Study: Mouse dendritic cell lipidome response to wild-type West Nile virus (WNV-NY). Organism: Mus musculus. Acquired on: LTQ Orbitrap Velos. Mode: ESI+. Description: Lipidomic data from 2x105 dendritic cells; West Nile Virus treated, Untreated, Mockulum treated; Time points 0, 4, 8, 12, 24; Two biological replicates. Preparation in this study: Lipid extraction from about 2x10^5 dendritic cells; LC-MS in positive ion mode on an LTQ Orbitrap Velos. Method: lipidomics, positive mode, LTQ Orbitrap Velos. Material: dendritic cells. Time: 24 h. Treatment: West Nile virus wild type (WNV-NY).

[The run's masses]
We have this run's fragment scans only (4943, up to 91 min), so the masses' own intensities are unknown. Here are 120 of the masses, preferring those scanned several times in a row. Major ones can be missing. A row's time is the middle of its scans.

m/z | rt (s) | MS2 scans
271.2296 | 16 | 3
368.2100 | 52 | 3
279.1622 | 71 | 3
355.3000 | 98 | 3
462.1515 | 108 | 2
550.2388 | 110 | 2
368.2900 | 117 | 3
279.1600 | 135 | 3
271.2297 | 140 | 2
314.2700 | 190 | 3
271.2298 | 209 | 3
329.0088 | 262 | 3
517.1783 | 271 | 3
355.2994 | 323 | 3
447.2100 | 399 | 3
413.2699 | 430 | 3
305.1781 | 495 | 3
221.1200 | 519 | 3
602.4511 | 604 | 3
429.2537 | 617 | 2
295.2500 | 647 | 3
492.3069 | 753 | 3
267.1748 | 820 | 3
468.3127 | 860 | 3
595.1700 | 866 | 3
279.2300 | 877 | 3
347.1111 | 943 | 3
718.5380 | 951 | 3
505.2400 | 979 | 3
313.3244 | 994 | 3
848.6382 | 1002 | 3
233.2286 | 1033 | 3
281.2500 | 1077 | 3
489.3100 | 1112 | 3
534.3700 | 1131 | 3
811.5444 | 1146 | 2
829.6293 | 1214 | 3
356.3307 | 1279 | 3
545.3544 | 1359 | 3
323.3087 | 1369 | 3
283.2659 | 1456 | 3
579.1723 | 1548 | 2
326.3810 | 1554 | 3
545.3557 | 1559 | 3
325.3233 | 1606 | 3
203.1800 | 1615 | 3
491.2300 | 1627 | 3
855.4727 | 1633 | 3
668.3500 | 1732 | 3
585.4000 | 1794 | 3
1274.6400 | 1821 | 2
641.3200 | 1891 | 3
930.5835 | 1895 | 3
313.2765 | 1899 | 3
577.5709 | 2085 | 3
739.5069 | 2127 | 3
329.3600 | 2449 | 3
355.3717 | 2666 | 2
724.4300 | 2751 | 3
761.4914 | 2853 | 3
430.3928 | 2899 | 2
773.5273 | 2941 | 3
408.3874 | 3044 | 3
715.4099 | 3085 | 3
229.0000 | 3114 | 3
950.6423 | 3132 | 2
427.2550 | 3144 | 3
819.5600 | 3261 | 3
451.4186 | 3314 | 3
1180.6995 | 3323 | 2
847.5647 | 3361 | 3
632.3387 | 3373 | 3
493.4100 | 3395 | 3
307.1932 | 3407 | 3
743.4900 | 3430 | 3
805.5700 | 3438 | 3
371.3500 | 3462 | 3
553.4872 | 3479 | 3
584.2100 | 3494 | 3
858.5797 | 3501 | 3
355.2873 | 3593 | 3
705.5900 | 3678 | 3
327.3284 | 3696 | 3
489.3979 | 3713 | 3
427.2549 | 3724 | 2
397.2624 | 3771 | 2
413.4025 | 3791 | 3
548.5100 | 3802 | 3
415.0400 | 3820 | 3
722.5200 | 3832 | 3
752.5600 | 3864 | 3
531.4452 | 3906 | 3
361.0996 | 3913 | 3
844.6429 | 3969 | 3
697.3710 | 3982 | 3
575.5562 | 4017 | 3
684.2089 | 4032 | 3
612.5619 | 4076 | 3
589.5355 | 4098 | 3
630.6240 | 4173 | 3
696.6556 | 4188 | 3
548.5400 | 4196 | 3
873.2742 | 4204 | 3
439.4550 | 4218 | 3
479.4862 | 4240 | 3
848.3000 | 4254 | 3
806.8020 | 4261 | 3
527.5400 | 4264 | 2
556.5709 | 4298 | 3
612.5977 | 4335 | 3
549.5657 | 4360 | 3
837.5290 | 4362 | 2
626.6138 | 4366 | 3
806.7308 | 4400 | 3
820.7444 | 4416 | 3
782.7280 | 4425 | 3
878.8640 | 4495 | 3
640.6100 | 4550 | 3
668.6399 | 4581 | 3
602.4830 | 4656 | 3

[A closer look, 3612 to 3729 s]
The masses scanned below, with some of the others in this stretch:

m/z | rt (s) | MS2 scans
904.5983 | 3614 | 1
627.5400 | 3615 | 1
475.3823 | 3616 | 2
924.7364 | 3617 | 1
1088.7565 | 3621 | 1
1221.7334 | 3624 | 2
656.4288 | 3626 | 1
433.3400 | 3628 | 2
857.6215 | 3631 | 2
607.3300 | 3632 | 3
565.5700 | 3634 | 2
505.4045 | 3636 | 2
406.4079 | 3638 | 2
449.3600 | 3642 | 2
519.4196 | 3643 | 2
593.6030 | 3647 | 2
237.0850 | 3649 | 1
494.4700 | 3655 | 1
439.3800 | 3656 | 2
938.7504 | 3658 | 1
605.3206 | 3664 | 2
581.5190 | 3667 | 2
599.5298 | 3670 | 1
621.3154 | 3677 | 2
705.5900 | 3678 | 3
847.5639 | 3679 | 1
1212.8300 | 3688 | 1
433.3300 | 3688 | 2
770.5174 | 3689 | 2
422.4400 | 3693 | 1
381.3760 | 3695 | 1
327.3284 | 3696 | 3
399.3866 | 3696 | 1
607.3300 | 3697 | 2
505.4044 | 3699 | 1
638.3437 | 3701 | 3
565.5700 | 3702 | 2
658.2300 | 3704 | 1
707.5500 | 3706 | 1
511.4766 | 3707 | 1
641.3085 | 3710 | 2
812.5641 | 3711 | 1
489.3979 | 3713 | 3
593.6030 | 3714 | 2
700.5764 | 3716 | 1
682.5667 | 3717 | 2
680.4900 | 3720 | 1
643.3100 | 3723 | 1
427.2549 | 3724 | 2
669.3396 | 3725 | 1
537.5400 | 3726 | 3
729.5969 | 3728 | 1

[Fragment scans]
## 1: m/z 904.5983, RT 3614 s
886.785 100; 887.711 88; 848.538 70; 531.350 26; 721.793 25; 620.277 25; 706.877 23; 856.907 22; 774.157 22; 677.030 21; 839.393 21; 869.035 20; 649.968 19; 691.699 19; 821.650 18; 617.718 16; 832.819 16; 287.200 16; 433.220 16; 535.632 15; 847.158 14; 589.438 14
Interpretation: Best ion formula, uncertain: C47H87NO13P+. Much of the strong signal is not assigned to this ion.

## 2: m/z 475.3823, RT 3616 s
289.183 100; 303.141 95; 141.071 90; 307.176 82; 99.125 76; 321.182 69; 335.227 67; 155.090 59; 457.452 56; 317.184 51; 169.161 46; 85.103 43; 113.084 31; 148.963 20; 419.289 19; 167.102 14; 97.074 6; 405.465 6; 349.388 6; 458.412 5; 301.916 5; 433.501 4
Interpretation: Best ion formula, uncertain: C30H51O4+. Much of the strong signal is not assigned to this ion.

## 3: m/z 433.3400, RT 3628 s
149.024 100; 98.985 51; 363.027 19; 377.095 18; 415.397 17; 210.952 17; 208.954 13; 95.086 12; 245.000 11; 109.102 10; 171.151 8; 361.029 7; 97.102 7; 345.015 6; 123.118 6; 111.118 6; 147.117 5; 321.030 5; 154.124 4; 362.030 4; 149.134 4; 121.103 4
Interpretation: Small ions: 171.151 C9H19N2O+, 123.118 C9H15+, 111.118 C8H15+, 109.102 C8H13+, 97.102 C7H13+, 95.086 C7H11+. Formula: undetermined. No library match.

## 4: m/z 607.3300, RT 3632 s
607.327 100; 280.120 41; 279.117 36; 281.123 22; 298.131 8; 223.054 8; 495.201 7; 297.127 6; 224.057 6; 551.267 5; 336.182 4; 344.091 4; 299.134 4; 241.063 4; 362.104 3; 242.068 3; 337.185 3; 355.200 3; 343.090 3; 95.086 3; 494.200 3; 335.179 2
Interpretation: Mass differences fit C4H8 to 551.267. Small ions: 95.086 C7H11+. Formula: undetermined. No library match.

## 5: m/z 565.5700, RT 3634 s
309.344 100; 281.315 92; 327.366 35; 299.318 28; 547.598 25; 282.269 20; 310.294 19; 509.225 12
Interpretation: Ion formula C36H73N2O2+; adduct and structure open. This scan alone may not settle the call. Much of the strong signal is not assigned to this ion.

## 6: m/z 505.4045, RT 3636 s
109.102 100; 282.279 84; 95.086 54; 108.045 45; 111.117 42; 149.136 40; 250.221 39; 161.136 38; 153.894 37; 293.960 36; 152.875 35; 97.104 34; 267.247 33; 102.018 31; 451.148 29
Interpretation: Best ion formula, uncertain: C30H53N2O4+. This scan alone may not settle the call.

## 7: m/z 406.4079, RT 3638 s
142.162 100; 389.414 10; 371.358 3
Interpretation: Best ion formula, uncertain: C27H52NO+. Much of the strong signal is not assigned to this ion.

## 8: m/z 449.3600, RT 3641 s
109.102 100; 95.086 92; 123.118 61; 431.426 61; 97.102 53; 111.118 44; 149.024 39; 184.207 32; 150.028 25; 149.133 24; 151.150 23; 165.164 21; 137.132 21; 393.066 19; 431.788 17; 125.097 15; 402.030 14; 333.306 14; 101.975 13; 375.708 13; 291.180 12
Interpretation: Small ions: 151.150 C11H19+, 149.133 C11H17+, 125.097 C8H13O+, 123.118 C9H15+, 111.118 C8H15+, 109.102 C8H13+, 97.102 C7H13+, 95.086 C7H11+. Formula: undetermined. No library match.

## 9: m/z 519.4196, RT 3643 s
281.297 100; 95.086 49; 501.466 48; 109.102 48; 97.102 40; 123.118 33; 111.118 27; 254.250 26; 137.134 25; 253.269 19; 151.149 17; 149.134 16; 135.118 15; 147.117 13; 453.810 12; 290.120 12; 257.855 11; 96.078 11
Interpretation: Small ions: 151.149 C11H19+, 149.134 C11H17+, 137.134 C10H17+, 135.118 C10H15+, 123.118 C9H15+, 111.118 C8H15+, 109.102 C8H13+, 97.102 C7H13+, 95.086 C7H11+. Formula: undetermined. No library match.

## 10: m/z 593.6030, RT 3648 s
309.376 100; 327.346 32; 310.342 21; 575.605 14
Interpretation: Ion formula C38H77N2O2+; adduct and structure open. This scan alone may not settle the call. Much of the strong signal is not assigned to this ion.

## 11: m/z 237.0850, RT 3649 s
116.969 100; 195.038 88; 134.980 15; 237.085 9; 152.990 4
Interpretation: Reads as calcium adduct ion (CaC8H21O3S+). Estimated probability 0.93.

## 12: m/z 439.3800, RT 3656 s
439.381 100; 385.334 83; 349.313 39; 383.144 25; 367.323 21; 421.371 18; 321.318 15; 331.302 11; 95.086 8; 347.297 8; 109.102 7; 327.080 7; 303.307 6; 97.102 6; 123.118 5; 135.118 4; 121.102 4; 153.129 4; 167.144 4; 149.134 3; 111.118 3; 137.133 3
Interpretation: Small ions: 135.118 C10H15+, 123.118 C9H15+, 109.102 C8H13+, 97.102 C7H13+, 95.086 C7H11+. Formula: undetermined. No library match.

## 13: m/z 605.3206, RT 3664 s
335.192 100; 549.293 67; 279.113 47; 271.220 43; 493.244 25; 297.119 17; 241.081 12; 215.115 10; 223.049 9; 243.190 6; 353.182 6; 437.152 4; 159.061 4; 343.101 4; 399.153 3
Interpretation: [M+H]+ of C33H50O6P2; best candidate, uncertain: Bis (2,4-di-tert-butylphenyl) pentaerythritol diphosphite, CC(C)(C)c1ccc(OP2OCC3(CO2)COP(Oc2ccc(C(C)(C)C)cc2C(C)(C)C)OC3)c(C(C)(C)C)c1. Estimated probability 0.52. Likely class: Benzene and substituted derivatives.
Candidates for C33H50O6P2 [M+H]+, with the chance of each: Bis (2,4-di-tert-butylphenyl) pentaerythritol diphosphite, CC(C)(C)c1ccc(OP2OCC3(CO2)COP(Oc2ccc(C(C)(C)C)cc2C(C)(C)C)OC3)c(C(C)(C)C)c1, p=52%; CC(C)Cc1ccc(OP2OCC3(COP(Oc4ccc(C(C)(C)C)cc4CC(C)C)OC3)CO2)c(C(C)(C)C)c1, p=5%; CC(C)(C)c1cccc(C(C)(C)C)c1OP1OCC2(CO1)COP(Oc1c(C(C)(C)C)cccc1C(C)(C)C)OC2, p=3%; none of these, p=40%
Annotated peaks: 549.293 C30H47O5P2+ (C3H4O lost); 335.192 C16H33O3P2+

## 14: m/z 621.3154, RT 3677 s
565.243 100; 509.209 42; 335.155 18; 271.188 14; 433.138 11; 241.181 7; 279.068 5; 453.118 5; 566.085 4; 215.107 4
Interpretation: Ion formula C33H51O7P2+; adduct and structure open. This scan alone may not settle the call.

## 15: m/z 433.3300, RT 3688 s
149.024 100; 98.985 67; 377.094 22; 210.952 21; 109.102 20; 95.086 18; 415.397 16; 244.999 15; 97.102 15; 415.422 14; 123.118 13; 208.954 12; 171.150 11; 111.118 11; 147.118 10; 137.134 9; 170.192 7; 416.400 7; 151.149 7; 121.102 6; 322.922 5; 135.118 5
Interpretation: Small ions: 170.192 C11H24N+, 151.149 C11H19+, 147.118 C11H15+, 123.118 C9H15+, 121.102 C9H13+, 111.118 C8H15+, 109.102 C8H13+, 97.102 C7H13+, 95.086 C7H11+. Formula: undetermined. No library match.

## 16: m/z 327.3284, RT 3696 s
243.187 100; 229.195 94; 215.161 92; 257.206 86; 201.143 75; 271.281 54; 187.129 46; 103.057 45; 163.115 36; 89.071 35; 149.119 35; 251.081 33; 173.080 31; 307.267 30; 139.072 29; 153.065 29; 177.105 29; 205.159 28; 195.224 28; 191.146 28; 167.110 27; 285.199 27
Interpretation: Ion formula C21H43O2+; adduct and structure open. This scan alone may not settle the call. Much of the strong signal is not assigned to this ion.

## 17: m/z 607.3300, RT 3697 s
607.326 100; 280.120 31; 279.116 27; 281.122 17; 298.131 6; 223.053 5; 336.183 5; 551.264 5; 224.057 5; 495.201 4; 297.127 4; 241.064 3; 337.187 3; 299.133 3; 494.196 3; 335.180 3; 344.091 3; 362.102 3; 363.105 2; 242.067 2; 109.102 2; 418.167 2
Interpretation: Small ions: 109.102 C8H13+. Formula: undetermined. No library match.

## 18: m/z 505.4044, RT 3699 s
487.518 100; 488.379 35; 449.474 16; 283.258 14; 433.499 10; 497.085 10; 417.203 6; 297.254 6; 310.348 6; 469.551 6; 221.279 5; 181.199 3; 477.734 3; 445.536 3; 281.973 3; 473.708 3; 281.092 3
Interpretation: Best ion formula, uncertain: C30H53N2O4+.

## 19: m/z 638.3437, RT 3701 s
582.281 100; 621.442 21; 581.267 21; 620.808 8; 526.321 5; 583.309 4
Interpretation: Mass differences fit C4H8 to 582.281. Ranked ion formulas (unconfirmed): C29H52NO14+, score 0.18. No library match.

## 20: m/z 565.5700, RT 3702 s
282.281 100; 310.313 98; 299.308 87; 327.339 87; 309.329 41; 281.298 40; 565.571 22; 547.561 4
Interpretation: Likely N-[2-(hexadecanoylamino)ethyl]octadecanamide, CCCCCCCCCCCCCCCCCC(=O)NCCNC(=O)CCCCCCCCCCCCCCC or a close isomer (C36H72N2O2, [M+H]+). Estimated probability 0.73. Likely class: Fatty Acyls.
Annotated peaks: 565.571 C36H73N2O2+ precursor; 327.339 C20H43N2O+; 310.313 C20H40NO+; 309.329 C20H41N2+; 299.308 C18H39N2O+; 282.281 C18H36NO+; 281.298 C18H37N2+

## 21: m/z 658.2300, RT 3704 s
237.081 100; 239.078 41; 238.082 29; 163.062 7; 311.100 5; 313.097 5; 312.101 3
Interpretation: Small ions: 163.062 C6H11O5+. Ranked ion formulas (unconfirmed): C31H36N3O13+, score 0.15. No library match.

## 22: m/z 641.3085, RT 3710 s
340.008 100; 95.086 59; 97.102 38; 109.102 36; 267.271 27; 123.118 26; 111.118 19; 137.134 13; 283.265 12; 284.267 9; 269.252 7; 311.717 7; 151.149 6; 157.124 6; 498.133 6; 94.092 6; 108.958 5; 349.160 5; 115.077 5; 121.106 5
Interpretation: Small ions: 151.149 C11H19+, 137.134 C10H17+, 123.118 C9H15+, 111.118 C8H15+, 109.102 C8H13+, 97.102 C7H13+, 95.086 C7H11+. Formula: undetermined. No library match.

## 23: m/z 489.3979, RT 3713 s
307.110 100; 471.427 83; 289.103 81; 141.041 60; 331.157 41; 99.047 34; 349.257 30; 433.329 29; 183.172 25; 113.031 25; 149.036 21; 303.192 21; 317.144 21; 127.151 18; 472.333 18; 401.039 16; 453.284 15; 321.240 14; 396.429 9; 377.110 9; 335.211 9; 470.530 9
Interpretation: Ion formula C31H53O4+; adduct and structure open. This scan alone may not settle the call. Much of the strong signal is not assigned to this ion.

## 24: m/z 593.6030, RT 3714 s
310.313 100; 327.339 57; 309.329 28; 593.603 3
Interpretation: Likely CCCCCCCCCCCCCCCCCC(=O)NCCNC(=O)CCCCCCCCCCCCCCCCC or a close isomer (C38H76N2O2, [M+H]+). Estimated probability 0.75. Likely class: Fatty Acyls.
Annotated peaks: 593.603 C38H77N2O2+ precursor; 327.339 C20H43N2O+; 310.313 C20H40NO+; 309.329 C20H41N2+

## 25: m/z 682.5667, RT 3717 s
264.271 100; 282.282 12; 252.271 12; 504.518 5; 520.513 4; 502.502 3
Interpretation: Likely the lipid HexCer 34:1;O2 (C40H77NO8, [M+H-H2O]+). Estimated probability 0.81.
Annotated peaks: 520.513 C34H66NO2+; 504.518 C34H66NO+; 282.282 C18H36NO+; 264.271 C18H34N+; 252.271 C17H34N+

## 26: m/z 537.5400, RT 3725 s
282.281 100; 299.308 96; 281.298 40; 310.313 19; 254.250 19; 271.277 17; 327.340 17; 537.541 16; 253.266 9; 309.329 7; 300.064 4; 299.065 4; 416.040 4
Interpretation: C34H69N2O2+; most likely C34H68N2O2 as [M+H]+. No structure assigned. Estimated probability 0.99. Likely class: Fatty Acyls.
Annotated peaks: 537.541 C34H69N2O2+ precursor; 327.340 C20H43N2O+; 310.313 C20H40NO+; 309.329 C20H41N2+; 299.308 C18H39N2O+; 282.281 C18H36NO+; 281.298 C18H37N2+; 271.277 C16H35N2O+; 254.250 C16H32NO+; 253.266 C16H33N2+

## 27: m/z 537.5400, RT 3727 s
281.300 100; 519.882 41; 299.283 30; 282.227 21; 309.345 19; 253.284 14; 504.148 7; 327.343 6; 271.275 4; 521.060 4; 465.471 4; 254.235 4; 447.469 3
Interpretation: Ion formula C34H69N2O2+; adduct and structure open. This scan alone may not settle the call. Much of the strong signal is not assigned to this ion.

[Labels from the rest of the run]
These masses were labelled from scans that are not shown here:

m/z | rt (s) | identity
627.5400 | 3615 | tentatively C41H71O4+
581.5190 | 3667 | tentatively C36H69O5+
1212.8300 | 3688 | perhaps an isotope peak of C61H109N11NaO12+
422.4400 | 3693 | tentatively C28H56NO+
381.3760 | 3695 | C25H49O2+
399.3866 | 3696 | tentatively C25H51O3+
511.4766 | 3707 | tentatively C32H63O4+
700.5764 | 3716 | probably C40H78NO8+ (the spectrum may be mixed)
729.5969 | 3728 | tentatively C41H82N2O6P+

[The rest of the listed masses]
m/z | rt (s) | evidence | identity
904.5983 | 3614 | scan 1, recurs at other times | tentatively C47H87NO13P+ (the spectrum may be mixed) (perhaps background, or a peak's tail)
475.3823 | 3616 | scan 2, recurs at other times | tentatively C30H51O4+ (the spectrum may be mixed) (perhaps background, or a peak's tail)
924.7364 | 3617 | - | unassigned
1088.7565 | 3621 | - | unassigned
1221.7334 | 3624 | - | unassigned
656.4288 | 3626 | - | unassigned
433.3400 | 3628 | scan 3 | unassigned
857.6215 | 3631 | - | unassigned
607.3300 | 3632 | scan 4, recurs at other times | unassigned (perhaps background, or a peak's tail)
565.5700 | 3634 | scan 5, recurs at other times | probably C36H73N2O2+ (the spectrum may be mixed) (perhaps background, or a peak's tail)
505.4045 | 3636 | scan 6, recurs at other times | tentatively C30H53N2O4+ (perhaps background, or a peak's tail)
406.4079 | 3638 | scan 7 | tentatively C27H52NO+ (the spectrum may be mixed)
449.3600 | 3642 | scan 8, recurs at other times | unassigned (perhaps background, or a peak's tail)
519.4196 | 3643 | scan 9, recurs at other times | unassigned (perhaps background, or a peak's tail)
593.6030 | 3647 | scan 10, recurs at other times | probably C38H77N2O2+ (the spectrum may be mixed) (perhaps background, or a peak's tail)
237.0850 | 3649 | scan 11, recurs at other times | probably a calcium adduct ion (perhaps background, or a peak's tail)
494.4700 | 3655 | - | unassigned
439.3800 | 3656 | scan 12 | unassigned
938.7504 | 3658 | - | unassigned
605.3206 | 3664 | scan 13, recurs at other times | tentatively Bis (2,4-di-tert-butylphenyl) pentaerythritol diphosphite, C33H50O6P2 [M+H]+, usually a lab contaminant (perhaps background, or a peak's tail)
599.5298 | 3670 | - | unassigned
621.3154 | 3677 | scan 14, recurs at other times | probably C33H51O7P2+ (perhaps background, or a peak's tail)
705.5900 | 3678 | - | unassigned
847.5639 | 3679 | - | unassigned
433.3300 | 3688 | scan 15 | unassigned
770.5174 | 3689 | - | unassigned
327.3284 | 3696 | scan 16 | probably C21H43O2+ (the spectrum may be mixed)
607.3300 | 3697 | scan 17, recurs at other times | unassigned (perhaps background, or a peak's tail)
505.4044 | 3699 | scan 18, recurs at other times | tentatively C30H53N2O4+ (perhaps background, or a peak's tail)
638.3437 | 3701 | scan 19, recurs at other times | unassigned (perhaps background, or a peak's tail)
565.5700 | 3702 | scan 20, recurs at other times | likely N-[2-(hexadecanoylamino)ethyl]octadecanamide or an isomer, C36H72N2O2 [M+H]+, usually a lab contaminant (perhaps background, or a peak's tail)
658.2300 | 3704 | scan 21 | unassigned
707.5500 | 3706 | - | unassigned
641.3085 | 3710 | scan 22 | unassigned
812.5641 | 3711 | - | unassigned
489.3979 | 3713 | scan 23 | probably C31H53O4+ (the spectrum may be mixed)
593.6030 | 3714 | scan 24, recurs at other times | likely CCCCCCCCCCCCCCCCCC(=O)NCCNC(=O)CCCCCCCCCCCCCCCCC or an isomer, C38H76N2O2 [M+H]+, usually a lab contaminant (perhaps background, or a peak's tail)
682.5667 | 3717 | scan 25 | likely HexCer 34:1;O2, C40H77NO8 [M+H-H2O]+
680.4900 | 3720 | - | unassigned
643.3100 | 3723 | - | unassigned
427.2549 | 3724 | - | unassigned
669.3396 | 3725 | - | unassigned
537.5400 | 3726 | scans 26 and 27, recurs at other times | probably C34H68N2O2 [M+H]+ (perhaps background, or a peak's tail)